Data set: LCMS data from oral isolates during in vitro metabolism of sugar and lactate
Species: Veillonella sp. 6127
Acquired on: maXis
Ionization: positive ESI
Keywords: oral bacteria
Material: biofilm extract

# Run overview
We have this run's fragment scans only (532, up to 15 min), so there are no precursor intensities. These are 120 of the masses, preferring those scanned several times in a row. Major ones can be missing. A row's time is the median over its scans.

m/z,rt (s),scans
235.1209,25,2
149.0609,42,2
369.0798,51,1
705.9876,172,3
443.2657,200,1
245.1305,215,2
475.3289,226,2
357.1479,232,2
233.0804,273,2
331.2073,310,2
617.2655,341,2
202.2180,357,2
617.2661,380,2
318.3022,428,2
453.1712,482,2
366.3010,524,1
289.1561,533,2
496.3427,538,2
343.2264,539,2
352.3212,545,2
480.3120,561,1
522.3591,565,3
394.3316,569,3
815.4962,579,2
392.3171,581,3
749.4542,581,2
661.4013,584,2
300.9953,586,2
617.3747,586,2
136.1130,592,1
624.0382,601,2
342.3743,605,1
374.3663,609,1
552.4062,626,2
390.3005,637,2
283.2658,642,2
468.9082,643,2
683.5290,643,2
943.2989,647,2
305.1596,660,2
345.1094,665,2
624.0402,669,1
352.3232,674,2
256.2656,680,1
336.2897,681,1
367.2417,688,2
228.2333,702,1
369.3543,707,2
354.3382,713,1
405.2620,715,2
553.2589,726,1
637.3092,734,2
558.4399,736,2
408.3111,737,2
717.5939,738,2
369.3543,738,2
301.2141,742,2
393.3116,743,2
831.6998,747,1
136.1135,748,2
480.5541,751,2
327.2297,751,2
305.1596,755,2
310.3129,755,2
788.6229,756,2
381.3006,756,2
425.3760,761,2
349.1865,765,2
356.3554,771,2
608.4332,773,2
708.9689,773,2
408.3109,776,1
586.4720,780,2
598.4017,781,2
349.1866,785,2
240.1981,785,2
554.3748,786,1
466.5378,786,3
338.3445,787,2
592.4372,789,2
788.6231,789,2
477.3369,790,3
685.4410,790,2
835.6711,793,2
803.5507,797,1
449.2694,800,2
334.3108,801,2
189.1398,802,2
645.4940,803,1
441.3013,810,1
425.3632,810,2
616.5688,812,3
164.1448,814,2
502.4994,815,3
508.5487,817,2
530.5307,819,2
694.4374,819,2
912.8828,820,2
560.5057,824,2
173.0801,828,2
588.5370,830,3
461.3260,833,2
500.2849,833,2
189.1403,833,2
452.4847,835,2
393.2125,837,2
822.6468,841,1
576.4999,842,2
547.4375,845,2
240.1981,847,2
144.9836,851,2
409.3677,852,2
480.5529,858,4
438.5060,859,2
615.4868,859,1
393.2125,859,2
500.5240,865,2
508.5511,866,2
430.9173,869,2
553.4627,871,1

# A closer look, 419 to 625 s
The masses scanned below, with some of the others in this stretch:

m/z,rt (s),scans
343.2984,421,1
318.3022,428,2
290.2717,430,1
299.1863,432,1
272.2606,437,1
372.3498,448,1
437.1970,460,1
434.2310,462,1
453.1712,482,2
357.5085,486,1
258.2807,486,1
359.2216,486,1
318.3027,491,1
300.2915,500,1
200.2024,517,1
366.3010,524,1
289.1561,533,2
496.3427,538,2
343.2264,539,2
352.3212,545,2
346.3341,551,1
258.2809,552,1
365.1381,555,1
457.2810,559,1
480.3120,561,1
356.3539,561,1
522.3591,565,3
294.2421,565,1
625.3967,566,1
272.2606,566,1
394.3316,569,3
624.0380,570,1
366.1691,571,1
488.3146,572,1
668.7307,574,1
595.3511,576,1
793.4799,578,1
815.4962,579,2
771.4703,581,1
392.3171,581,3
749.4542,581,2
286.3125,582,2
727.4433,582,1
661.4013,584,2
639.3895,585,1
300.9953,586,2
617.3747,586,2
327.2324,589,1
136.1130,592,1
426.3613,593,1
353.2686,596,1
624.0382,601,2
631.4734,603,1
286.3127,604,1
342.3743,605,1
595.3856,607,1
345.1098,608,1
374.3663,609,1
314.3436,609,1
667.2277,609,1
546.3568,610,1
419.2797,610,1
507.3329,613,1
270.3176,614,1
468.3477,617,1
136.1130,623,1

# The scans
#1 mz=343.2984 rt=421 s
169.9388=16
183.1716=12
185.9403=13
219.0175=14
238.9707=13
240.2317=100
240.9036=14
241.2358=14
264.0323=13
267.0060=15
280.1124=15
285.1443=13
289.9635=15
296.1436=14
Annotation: Ion formula probably C19H39N2O3+. Much of the strong signal is not assigned to this ion.

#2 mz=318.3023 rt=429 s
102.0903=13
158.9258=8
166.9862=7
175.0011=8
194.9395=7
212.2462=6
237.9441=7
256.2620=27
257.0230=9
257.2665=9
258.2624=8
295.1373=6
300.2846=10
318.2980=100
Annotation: Ion formula probably C18H40NO3+.

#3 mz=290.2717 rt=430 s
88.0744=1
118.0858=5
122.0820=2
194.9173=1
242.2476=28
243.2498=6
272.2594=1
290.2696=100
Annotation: C16H36NO3+; most likely C16H35NO3 as [M+H]+. No structure assigned. Estimated probability 0.79. Class: Organonitrogen compounds.
Peak formulas, by exact mass: 88.0744 C4H10NO+; 118.0858 C5H12NO2+; 122.0820 C4H12NO3+; 242.2476 C15H32NO+ loss of CH4O2; 290.2696 C16H36NO3+ (precursor)
Chance of each structure for C16H35NO3 [M+H]+: N,N-bis(2-hydroxyethyl)dodecan-1-amine oxide, CCCCCCCCCCCC[N+]([O-])(CCO)CCO 0.46; none of these 0.54

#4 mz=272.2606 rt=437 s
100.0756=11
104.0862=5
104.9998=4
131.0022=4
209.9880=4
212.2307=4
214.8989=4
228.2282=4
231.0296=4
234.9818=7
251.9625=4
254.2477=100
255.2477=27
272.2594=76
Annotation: C16H34NO2+; most likely C16H33NO2 as [M+H]+. No structure assigned. A better scan would help confirm this. Estimated probability 0.91.
Peak formulas, by exact mass: 100.0756 C5H10NO+; 254.2477 C16H32NO+ loss of H2O; 272.2594 C16H34NO2+ (precursor)

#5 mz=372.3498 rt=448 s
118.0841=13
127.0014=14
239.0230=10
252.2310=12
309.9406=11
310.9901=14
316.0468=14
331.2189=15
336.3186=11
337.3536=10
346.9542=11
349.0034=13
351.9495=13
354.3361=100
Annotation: Ion formula probably C22H46NO3+.

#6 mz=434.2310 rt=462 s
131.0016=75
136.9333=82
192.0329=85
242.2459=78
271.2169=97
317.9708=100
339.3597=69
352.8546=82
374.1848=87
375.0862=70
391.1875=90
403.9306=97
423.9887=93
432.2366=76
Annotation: Ion formula probably C18H38NNaO7P+. Another ion of the same compound would help confirm this. Much of the strong signal is not assigned to this ion.

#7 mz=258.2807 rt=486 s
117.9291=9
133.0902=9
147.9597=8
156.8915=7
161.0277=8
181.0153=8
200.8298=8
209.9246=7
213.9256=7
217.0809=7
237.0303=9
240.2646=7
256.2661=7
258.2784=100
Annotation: Ion formula probably C16H36NO+. A better scan would help confirm this.

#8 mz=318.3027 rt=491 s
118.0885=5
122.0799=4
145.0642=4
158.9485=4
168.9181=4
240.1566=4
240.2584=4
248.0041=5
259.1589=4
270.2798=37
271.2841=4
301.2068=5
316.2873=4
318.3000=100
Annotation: Ion formula probably C18H40NO3+.

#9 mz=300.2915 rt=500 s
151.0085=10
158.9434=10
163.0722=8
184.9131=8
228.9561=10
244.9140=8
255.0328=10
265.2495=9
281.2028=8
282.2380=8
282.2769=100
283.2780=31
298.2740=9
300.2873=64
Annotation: A weak lead: SPB 18:1;O2, C18H37NO2, [M+H]+. Estimated probability 0.56.
Peak formulas, by exact mass: 265.2495 C18H33O+ loss of H2O + NH3; 282.2769 C18H36NO+ loss of H2O; 300.2873 C18H38NO2+ (precursor)

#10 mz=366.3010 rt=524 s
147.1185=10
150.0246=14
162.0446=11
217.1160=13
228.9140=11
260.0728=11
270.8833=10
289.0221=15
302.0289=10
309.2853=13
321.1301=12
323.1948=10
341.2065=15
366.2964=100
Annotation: Composition C20H41NNaO3+; not identified further. Another ion of the same compound would help confirm this.

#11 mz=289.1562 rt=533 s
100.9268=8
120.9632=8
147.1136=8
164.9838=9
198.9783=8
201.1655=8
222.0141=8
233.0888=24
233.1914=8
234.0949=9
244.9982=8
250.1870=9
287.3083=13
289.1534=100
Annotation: Ion formula probably C12H27NaO4P+. A better scan would help confirm this.

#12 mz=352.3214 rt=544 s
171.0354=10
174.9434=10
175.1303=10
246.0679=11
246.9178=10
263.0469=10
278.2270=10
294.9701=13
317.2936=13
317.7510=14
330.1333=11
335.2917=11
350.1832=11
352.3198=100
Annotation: Ion formula probably C20H43NNaO2+. Another ion of the same compound would help confirm this.

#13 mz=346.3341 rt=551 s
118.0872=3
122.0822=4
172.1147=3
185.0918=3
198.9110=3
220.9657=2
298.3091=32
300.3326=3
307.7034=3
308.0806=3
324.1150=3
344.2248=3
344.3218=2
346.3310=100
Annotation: Ion formula probably C20H44NO3+. Estimated probability 0.57.
Peak formulas, by exact mass: 118.0872 C5H12NO2+; 122.0822 C4H12NO3+; 298.3091 C19H40NO+ loss of CH4O2; 346.3310 C20H44NO3+ (precursor)

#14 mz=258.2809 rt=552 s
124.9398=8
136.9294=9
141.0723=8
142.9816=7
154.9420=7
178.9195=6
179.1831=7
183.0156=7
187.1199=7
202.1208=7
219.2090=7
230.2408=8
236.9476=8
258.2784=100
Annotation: Ion formula probably C16H36NO+. A better scan would help confirm this.

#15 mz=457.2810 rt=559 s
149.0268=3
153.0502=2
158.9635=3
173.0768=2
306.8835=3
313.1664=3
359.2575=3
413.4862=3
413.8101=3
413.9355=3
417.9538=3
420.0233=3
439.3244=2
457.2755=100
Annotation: Ion formula probably C22H42NaO8+. Another ion of the same compound would help confirm this.

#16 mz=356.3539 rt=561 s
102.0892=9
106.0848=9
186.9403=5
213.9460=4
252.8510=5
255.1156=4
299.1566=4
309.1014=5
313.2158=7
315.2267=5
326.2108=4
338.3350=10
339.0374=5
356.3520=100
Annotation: Ion formula probably C22H46NO2+. A better scan would help confirm this.

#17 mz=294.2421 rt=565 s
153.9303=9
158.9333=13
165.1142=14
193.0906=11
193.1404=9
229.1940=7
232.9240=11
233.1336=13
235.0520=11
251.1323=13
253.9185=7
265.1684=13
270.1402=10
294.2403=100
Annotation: Composition C16H33NNaO2+; not identified further. Another ion of the same compound would help confirm this.

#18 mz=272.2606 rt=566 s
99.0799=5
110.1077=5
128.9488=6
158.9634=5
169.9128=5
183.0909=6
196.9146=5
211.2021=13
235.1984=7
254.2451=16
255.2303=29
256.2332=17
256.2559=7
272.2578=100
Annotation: C16H34NO2+; most likely C16H33NO2 as [M+H]+. No structure assigned.

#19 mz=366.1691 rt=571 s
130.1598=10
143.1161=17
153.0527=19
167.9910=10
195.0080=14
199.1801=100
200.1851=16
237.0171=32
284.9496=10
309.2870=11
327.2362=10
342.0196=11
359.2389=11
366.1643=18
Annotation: C18H28N3OS2+; most likely C18H27N3OS2 as [M+H]+. No structure assigned. Estimated probability 0.90. Class: Benzothiazoles. A better scan would help confirm this.
Peak formulas, by exact mass: 130.1598 C8H20N+; 143.1161 C7H15N2O+; 153.0527 C4H13N2S2+; 199.1801 C11H23N2O+; 237.0171 C10H9N2OS2+; 366.1643 C18H28N3OS2+ (precursor)

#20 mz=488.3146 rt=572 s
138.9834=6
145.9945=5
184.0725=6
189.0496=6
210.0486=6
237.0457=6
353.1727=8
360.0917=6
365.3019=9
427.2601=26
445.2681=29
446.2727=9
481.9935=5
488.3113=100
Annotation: Composition C23H48NNaO6P+; not identified further. A better scan would help confirm this.

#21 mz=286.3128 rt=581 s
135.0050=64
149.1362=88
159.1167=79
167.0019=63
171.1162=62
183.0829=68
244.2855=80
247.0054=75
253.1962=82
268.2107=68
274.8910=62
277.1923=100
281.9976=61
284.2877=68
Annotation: Ion formula probably C18H40NO+. A better scan would help confirm this. Much of the strong signal is not assigned to this ion.

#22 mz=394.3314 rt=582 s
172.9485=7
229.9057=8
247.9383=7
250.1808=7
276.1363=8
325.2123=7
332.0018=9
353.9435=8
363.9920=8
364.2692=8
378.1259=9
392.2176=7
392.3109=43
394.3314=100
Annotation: Ion formula probably C22H45NNaO3+. Another ion of the same compound would help confirm this.

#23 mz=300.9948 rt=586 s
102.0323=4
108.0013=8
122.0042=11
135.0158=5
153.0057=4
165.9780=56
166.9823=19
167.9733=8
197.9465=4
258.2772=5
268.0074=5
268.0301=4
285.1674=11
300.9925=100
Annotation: C14H9N2S3+; most likely C14H8N2S3 as [M+H]+. No structure assigned. Estimated probability 0.72.
Peak formulas, by exact mass: 102.0323 C7H4N+; 122.0042 C6H4NS+; 165.9780 C7H4NS2+; 300.9925 C14H9N2S3+ (precursor)

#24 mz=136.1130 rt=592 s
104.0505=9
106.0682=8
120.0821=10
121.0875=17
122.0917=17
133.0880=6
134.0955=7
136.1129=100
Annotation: Composition C9H14N+; not identified further.

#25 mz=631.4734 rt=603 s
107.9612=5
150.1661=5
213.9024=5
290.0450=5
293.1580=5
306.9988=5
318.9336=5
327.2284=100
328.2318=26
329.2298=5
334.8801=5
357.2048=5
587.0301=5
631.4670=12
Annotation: Ion formula probably C40H64NaO4+. A better scan would help confirm this. Estimated probability 0.70.

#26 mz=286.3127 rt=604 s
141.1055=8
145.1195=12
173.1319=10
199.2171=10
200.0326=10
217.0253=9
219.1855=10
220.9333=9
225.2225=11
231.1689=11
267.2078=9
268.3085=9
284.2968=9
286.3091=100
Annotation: Ion formula probably C18H40NO+. A better scan would help confirm this.

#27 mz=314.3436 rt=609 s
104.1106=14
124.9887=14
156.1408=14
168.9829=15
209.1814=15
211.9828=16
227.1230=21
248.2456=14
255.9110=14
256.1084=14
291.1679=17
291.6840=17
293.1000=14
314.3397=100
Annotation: Ion formula probably C20H44NO+. A better scan would help confirm this. Much of the strong signal is not assigned to this ion.

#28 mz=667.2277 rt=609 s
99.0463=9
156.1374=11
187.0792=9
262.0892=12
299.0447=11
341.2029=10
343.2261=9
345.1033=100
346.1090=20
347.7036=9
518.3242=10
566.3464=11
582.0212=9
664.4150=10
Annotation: Ion formula probably C31H39O16+. Estimated probability 0.54.
Peak formulas, by exact mass: 343.2261 C22H31O3+; 345.1033 C11H21O12+

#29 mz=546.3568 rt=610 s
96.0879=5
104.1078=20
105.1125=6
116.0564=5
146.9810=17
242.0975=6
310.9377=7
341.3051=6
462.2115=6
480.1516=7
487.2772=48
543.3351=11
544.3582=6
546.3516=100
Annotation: A weak lead: LPC 18:0, C26H54NO7P, [M+Na]+.

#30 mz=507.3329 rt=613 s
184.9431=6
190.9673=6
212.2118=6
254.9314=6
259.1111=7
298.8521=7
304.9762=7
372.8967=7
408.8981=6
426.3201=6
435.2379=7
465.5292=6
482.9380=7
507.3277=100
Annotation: Ion formula probably C29H47O7+. A better scan would help confirm this.

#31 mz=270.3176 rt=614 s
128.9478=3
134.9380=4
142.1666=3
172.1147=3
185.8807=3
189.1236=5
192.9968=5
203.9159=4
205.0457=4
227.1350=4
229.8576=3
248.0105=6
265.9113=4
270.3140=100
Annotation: Ion formula probably C18H40N+. A better scan would help confirm this.

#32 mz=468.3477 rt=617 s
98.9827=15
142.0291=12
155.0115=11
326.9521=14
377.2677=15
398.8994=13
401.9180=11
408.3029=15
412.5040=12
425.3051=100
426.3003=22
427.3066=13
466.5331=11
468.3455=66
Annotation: Likely the lipid LPE O-18:0 (C23H50NO6P, [M+H]+). A better scan would help confirm this. Estimated probability 0.73.
Peak formulas, by exact mass: 98.9827 H4O4P+; 425.3051 C21H46O6P+ loss of C2H5N; 426.3003 C20H45NO6P+ loss of C3H6; 468.3455 C23H51NO6P+ (precursor)

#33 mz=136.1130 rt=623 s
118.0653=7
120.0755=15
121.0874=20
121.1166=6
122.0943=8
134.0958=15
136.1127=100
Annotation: Composition C9H14N+; not identified further.

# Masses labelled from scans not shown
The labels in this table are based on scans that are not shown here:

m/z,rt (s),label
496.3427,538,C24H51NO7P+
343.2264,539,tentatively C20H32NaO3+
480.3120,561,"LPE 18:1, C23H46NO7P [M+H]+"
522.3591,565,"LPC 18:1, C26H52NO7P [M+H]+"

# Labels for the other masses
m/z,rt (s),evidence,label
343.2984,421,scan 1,tentatively C19H39N2O3+ (the spectrum may be mixed)
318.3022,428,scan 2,tentatively C18H40NO3+
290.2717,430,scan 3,probably C16H35NO3 [M+H]+
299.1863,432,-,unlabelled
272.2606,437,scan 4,probably C16H33NO2 [M+H]+
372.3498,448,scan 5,tentatively C22H46NO3+
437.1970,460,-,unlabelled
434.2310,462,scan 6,tentatively C18H38NNaO7P+ (the spectrum may be mixed)
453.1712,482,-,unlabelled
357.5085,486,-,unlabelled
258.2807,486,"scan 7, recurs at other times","tentatively C16H36NO+ (perhaps background, or a peak's tail)"
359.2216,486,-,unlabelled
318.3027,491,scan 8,tentatively C18H40NO3+
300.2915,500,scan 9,"tentatively SPB 18:1;O2, C18H37NO2 [M+H]+"
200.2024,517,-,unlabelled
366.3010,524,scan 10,probably C20H41NNaO3+
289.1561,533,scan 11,tentatively C12H27NaO4P+
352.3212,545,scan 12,tentatively C20H43NNaO2+
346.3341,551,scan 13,tentatively C20H44NO3+
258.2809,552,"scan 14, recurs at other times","tentatively C16H36NO+ (perhaps background, or a peak's tail)"
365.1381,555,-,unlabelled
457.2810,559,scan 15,tentatively C22H42NaO8+
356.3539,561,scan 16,tentatively C22H46NO2+
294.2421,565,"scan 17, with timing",probably [M+Na]+ of the molecule that gives 272.2606 (C16H33NO2)
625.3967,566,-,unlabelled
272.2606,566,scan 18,probably C16H33NO2 [M+H]+
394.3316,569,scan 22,tentatively C22H45NNaO3+
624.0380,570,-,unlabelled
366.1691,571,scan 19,probably C18H27N3OS2 [M+H]+
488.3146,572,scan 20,probably C23H48NNaO6P+
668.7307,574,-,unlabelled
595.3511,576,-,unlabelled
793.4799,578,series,"probably an ethoxylated polymer, in a series with steps of C2H4O"
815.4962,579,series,"probably an ethoxylated polymer, in a series with steps of C2H4O"
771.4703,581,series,"probably an ethoxylated polymer, in a series with steps of C2H4O"
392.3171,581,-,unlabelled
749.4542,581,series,"probably an ethoxylated polymer, in a series with steps of C2H4O"
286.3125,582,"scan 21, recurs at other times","tentatively C18H40NO+ (the spectrum may be mixed) (perhaps background, or a peak's tail)"
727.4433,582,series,"probably an ethoxylated polymer, in a series with steps of C2H4O"
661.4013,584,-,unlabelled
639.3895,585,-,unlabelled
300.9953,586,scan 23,probably C14H8N2S3 [M+H]+
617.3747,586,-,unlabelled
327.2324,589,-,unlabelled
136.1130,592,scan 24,probably C9H14N+
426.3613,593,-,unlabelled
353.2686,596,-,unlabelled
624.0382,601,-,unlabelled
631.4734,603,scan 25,tentatively C40H64NaO4+
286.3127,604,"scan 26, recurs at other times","tentatively C18H40NO+ (perhaps background, or a peak's tail)"
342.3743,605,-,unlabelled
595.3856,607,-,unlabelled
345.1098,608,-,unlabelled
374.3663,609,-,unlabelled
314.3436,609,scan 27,tentatively C20H44NO+ (the spectrum may be mixed)
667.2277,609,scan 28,tentatively C31H39O16+
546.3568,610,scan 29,"tentatively LPC 18:0, C26H54NO7P [M+Na]+"
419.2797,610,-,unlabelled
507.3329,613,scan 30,tentatively C29H47O7+
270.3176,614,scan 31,tentatively C18H40N+
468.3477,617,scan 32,"likely LPE O-18:0, C23H50NO6P [M+H]+"
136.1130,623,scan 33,probably C9H14N+

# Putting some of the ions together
- At 566 s, 2 masses probably come from one molecule, C16H33NO2: 272.2606 [M+H]+ and 294.2421 [M+Na]+.